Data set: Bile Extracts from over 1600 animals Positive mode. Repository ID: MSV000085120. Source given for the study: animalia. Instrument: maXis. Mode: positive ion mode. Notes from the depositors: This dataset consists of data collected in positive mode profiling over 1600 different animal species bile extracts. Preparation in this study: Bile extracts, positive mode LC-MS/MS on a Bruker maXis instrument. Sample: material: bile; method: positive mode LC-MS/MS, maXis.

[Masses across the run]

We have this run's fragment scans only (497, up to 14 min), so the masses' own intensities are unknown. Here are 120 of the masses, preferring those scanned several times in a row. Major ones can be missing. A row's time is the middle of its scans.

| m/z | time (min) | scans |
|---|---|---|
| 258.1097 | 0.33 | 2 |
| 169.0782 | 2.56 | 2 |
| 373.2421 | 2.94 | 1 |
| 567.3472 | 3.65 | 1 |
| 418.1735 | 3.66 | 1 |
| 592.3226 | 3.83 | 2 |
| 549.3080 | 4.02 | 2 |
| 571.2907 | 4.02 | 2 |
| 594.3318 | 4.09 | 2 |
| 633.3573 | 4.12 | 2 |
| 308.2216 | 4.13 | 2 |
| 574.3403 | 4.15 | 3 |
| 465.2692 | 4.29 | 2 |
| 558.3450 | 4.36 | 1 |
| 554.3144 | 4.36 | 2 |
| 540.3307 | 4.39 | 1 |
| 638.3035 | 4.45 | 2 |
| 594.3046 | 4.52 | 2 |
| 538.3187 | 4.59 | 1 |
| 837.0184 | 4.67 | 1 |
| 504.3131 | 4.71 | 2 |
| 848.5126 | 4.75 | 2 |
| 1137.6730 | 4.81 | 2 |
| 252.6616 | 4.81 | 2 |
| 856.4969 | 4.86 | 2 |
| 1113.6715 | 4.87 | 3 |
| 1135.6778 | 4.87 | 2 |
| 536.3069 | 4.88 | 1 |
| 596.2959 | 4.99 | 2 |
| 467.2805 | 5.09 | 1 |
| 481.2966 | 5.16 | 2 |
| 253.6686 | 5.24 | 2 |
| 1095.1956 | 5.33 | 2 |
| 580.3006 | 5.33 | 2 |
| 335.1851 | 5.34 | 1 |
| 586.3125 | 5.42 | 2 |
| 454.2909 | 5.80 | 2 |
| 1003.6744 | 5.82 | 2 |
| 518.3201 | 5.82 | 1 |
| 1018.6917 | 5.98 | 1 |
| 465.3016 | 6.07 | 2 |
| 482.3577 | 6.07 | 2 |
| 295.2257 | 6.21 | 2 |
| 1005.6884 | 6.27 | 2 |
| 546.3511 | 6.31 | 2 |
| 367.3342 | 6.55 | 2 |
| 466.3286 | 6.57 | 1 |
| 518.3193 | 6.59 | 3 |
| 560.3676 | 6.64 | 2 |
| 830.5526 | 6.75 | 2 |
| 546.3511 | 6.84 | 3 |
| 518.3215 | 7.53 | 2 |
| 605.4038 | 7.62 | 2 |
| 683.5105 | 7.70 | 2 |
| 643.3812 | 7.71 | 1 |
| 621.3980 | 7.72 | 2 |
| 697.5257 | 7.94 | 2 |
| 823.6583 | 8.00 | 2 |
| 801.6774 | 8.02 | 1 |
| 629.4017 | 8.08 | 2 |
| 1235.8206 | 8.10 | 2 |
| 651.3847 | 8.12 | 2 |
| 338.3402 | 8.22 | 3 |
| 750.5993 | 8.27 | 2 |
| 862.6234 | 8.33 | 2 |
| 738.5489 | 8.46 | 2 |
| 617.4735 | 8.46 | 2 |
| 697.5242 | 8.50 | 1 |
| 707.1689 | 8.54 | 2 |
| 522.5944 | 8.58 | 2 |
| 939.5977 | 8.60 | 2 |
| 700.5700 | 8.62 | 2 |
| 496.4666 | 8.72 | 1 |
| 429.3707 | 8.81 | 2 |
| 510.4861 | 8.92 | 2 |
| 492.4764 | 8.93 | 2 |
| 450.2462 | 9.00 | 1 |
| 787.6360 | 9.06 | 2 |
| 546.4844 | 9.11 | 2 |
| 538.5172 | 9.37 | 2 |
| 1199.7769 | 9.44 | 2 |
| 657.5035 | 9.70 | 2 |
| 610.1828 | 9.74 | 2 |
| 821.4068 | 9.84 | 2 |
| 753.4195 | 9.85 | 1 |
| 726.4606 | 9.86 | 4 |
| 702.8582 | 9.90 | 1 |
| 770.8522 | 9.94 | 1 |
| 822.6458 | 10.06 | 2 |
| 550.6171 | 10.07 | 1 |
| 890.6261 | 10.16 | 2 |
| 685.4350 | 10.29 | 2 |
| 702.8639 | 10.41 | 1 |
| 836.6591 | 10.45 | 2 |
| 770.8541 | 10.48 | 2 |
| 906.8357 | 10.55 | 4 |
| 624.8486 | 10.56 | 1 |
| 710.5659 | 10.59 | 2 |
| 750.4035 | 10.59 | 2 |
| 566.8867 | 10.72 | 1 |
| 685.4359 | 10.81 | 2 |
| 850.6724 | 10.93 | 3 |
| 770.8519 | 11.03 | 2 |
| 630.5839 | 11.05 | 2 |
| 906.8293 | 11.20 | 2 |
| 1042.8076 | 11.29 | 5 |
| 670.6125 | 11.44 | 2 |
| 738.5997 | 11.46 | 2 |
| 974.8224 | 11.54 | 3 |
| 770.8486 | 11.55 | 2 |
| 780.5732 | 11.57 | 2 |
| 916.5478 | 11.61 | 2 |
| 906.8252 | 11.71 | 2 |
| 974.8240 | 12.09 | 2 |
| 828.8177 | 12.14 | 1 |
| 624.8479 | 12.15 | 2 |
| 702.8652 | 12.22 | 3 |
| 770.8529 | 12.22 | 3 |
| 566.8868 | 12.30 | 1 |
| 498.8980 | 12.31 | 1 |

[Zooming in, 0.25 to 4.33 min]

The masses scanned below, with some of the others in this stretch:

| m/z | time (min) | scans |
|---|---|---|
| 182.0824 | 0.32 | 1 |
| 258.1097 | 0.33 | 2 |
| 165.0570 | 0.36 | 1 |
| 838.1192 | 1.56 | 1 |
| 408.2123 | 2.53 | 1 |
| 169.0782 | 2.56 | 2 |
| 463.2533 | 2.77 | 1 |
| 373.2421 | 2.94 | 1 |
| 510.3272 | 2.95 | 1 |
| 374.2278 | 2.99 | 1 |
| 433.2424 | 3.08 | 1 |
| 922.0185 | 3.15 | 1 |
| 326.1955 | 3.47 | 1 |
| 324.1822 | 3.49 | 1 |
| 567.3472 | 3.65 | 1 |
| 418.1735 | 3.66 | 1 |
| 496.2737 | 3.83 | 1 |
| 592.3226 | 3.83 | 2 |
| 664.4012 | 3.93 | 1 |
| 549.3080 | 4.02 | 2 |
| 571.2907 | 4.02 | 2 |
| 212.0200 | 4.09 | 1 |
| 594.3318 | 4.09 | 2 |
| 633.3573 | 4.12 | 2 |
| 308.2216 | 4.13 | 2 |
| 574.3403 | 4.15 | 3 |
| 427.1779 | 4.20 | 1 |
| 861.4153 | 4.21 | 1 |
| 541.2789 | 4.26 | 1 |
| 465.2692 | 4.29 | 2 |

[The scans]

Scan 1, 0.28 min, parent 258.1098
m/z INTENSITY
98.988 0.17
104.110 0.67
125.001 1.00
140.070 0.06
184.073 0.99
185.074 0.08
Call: The ion is C8H21NO6P+. Class: Glycerophospholipids.
Peak formulas, by exact mass: 140.070 C7H10NO2+; 184.073 C5H15NO4P+ (C3H6O2 lost)

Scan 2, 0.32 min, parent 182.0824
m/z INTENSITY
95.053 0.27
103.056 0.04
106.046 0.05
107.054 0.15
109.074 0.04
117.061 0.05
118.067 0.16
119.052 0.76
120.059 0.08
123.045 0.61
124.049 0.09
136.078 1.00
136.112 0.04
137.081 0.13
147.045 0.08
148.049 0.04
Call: Precursor loses CH2O2 to 136.078, CH2O2 + H2O to 118.067. No confident formula. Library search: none.

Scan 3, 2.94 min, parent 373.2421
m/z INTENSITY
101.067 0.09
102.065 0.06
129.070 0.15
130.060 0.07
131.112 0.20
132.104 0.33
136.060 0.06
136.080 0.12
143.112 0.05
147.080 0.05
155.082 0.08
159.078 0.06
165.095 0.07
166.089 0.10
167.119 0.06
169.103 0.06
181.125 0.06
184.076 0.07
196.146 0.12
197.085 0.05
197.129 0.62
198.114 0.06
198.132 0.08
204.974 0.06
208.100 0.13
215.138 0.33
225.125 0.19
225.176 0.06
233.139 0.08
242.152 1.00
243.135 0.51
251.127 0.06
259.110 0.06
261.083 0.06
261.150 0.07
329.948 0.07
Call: Low-mass fragments fit 167.119 C9H15N2O+, 129.070 C10H9+. No confident formula. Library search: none.

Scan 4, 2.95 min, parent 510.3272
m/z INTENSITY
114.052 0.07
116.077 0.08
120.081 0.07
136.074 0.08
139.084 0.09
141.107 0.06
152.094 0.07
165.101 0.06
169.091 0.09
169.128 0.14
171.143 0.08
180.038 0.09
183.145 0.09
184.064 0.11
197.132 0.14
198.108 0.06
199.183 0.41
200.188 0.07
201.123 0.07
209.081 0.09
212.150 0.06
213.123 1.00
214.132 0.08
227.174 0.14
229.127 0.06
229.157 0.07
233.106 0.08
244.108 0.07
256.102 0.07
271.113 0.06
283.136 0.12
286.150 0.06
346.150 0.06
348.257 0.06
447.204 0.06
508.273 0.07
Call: Likely formula C25H43N5O6 ([M+H]+, ion C25H44N5O6+). Class: Polypeptides. A better scan would help confirm this.
Peak formulas, by exact mass: 120.081 C8H10N+; 165.101 C9H13N2O+; 197.132 C15H17+; 198.108 C5H16N3O5+; 201.123 C9H17N2O3+; 212.150 C9H18N5O+; 213.123 C10H17N2O3+; 227.174 C12H23N2O2+; 229.127 C9H17N4O3+; 233.106 C16H13N2+; 244.108 C13H14N3O2+; 256.102 C9H14N5O4+; 271.113 C20H15O+; 286.150 C11H20N5O4+; 348.257 C15H34N5O4+

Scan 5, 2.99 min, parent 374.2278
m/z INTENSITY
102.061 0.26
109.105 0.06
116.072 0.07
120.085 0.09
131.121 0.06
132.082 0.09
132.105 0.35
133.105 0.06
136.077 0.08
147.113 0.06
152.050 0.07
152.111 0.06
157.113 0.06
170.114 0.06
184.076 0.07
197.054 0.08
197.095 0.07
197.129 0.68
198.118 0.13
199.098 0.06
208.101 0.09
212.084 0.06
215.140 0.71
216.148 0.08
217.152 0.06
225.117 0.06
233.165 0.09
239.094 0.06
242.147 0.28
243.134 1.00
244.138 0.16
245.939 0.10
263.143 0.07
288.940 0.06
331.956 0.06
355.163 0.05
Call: Tentative composition C17H32N3O6+.
Peak formulas, by exact mass: 116.072 C5H10NO2+; 136.077 C8H10NO+; 147.113 C6H15N2O2+; 152.050 C11H6N+; 184.076 C12H10NO+; 197.054 C8H9N2O4+; 197.129 C10H17N2O2+; 215.140 C10H19N2O3+; 217.152 C10H21N2O3+; 233.165 C14H21N2O+; 242.147 C11H20N3O3+; 243.134 C11H19N2O4+
Possible structures for C17H31N3O6 [M+H]+ (probability): 0.34 CC(C)CC(NC(=O)C(CC(C)C)NC(=O)CCC(N)C(=O)O)C(=O)O; 0.66 other

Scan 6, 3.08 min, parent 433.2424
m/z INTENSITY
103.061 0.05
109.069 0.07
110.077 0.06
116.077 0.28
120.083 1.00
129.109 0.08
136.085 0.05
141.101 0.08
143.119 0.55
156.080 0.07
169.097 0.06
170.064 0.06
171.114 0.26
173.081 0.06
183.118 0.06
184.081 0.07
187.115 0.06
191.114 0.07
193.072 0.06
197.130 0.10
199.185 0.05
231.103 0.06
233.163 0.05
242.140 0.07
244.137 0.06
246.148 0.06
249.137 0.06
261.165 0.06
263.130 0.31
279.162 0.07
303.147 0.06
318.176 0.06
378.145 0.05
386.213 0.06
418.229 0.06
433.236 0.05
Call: The ion is C22H33N4O5+. A better scan would help confirm this. Some main peaks are unassigned, so the spectrum may be mixed.

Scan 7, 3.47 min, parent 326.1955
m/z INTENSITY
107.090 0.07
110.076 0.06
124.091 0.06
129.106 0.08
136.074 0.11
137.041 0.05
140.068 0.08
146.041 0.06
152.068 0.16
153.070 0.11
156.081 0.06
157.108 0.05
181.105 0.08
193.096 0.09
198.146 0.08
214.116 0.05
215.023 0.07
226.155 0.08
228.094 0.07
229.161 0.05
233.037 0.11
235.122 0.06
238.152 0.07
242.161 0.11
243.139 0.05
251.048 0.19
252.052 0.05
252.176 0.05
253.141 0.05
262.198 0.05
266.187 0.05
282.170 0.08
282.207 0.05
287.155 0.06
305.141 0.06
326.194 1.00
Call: Precursor loses CO2 to 282.207. Low-mass fragments fit 156.081 C11H10N+. No confident formula. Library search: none.

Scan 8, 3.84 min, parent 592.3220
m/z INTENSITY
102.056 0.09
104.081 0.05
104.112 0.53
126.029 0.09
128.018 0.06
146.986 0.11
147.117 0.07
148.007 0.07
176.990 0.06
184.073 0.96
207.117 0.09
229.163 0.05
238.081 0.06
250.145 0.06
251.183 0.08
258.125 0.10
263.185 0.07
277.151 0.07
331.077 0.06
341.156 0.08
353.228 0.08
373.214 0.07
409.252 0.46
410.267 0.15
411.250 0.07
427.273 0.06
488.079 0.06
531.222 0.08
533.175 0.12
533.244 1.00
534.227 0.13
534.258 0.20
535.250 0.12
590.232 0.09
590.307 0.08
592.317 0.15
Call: Tentative composition C28H51NO10P+.
Peak formulas, by exact mass: 102.056 C4H8NO2+; 128.018 CH6NO6+; 147.117 C11H15+; 184.073 C5H15NO4P+; 207.117 C16H15+; 238.081 C8H17NO5P+; 250.145 C14H20NO3+; 251.183 C12H27O5+; 263.185 C13H27O5+; 331.077 C10H20O10P+; 341.156 C17H25O7+; 373.214 C19H34O5P+; 592.317 C28H51NO10P+ precursor

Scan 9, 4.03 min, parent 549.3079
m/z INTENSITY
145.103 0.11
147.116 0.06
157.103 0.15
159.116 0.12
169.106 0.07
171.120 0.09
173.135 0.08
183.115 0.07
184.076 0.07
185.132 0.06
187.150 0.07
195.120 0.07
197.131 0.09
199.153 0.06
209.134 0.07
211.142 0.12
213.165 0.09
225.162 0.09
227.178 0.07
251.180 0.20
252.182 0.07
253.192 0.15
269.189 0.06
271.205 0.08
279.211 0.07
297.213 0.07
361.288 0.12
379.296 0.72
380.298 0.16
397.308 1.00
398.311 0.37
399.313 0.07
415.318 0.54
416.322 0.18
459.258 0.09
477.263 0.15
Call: Tentative composition C27H49O9S+. A better scan would help confirm this. Some main peaks are unassigned, so the spectrum may be mixed.

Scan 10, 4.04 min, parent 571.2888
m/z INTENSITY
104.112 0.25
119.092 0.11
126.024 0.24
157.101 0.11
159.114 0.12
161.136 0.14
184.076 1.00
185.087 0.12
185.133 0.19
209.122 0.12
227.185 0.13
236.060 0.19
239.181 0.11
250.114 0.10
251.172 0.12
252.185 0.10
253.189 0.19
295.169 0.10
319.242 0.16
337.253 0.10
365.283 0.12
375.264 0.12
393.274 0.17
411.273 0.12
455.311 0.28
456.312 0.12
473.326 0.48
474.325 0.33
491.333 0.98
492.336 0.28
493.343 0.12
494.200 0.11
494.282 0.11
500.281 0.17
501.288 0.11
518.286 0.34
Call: Precursor loses SO3 to 491.333. No confident formula. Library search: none.

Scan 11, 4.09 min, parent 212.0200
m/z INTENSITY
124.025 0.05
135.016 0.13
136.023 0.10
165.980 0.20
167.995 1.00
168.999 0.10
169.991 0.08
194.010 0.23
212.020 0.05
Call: The ion is C9H10NOS2+. A better scan would help confirm this. Some main peaks are unassigned, so the spectrum may be mixed.

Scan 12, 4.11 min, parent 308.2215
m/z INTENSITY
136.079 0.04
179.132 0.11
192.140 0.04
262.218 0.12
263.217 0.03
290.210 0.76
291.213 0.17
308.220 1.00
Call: Likely formula C18H29NO3 ([M+H]+, ion C18H30NO3+). A better scan would help confirm this.
Peak formulas, by exact mass: 262.218 C17H28NO+ (CH2O2 lost); 290.210 C18H28NO2+ (H2O lost); 308.220 C18H30NO3+ precursor

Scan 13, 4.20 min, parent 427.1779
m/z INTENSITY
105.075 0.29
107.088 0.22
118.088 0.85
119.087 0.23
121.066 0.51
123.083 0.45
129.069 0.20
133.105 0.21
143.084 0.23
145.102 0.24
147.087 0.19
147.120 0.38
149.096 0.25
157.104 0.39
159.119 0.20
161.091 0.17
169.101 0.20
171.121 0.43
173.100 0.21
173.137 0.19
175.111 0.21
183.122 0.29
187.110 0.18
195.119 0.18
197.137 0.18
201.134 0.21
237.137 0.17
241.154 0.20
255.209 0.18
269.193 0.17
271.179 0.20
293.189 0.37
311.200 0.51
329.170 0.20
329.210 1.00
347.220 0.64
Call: Precursor loses SO3 to 347.220. Low-mass fragments fit 145.102 C11H13+. No confident formula. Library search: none.

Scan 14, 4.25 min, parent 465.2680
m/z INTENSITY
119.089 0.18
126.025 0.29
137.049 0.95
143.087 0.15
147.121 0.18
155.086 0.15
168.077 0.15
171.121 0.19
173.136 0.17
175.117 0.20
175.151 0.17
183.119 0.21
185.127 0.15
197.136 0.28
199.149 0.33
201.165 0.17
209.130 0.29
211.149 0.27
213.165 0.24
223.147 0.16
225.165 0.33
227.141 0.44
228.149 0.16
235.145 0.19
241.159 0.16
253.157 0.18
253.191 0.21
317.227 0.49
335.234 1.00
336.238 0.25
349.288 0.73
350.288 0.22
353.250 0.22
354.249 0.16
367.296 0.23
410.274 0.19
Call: Tentative composition C26H41O5S+. A better scan would help confirm this.
Peak formulas, by exact mass: 119.089 C6H15S+; 143.087 C8H15S+; 147.121 C8H19S+; 155.086 C12H11+; 171.121 C10H19S+; 173.136 C10H21S+; 175.151 C10H23S+; 183.119 C11H19S+; 197.136 C12H21S+; 199.149 C15H19+; 211.149 C16H19+; 223.147 C17H19+; 227.141 C16H19O+; 241.159 C17H21O+; 253.157 C18H21O+; 335.234 C24H31O+; 367.296 C26H39O+ (H2O4S lost)

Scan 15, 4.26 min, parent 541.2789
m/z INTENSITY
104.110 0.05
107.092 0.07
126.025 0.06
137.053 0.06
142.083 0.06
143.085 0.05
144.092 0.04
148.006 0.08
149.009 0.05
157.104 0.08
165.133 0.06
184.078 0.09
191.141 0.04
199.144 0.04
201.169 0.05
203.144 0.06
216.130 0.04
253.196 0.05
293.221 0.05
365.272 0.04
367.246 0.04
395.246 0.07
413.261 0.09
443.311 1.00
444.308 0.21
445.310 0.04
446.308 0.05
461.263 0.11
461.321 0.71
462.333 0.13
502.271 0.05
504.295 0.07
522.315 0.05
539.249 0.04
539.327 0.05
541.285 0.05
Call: Likely formula C26H46O8S ([M+Na]+, ion C26H46NaO8S+). Class: Steroids and steroid derivatives.
Peak formulas, by exact mass: 143.085 C11H11+; 149.009 C4H5O6+; 157.104 C9H17S+; 191.141 C11H20NaO+; 201.169 C12H25S+; 395.246 C19H39O6S+; 443.311 C26H44NaO4+ (H2O4S lost); 461.321 C26H46NaO5+ (SO3 lost); 541.285 C26H46NaO8S+ precursor

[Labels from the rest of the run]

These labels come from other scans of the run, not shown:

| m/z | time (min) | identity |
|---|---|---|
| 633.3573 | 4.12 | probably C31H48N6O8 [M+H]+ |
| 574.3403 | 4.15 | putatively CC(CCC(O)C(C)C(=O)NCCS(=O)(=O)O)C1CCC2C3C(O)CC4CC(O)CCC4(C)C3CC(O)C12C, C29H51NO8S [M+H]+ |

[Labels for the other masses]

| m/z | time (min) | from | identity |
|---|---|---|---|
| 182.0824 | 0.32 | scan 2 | unknown |
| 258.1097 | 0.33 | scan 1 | C8H21NO6P+ |
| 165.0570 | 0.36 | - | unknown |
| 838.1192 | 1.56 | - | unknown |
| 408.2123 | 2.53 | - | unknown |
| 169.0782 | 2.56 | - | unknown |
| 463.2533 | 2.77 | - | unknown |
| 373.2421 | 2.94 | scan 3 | unknown |
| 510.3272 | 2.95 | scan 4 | probably C25H43N5O6 [M+H]+ |
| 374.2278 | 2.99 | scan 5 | tentatively C17H32N3O6+ |
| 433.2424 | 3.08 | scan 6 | probably C22H33N4O5+ (the spectrum may be mixed) |
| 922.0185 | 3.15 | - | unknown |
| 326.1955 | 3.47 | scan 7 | unknown |
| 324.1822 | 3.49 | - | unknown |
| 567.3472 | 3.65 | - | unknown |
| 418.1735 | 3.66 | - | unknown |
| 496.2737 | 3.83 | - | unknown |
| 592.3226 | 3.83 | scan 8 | tentatively C28H51NO10P+ |
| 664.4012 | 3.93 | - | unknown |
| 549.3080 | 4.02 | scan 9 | tentatively C27H49O9S+ (the spectrum may be mixed) |
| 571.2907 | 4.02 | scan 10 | unknown |
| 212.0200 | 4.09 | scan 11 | probably C9H10NOS2+ (the spectrum may be mixed) |
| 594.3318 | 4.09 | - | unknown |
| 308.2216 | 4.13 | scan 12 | probably C18H29NO3 [M+H]+ |
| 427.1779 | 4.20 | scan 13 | unknown |
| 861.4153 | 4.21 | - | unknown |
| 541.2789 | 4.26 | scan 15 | probably C26H46O8S [M+Na]+ |
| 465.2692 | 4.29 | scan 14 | tentatively C26H41O5S+ |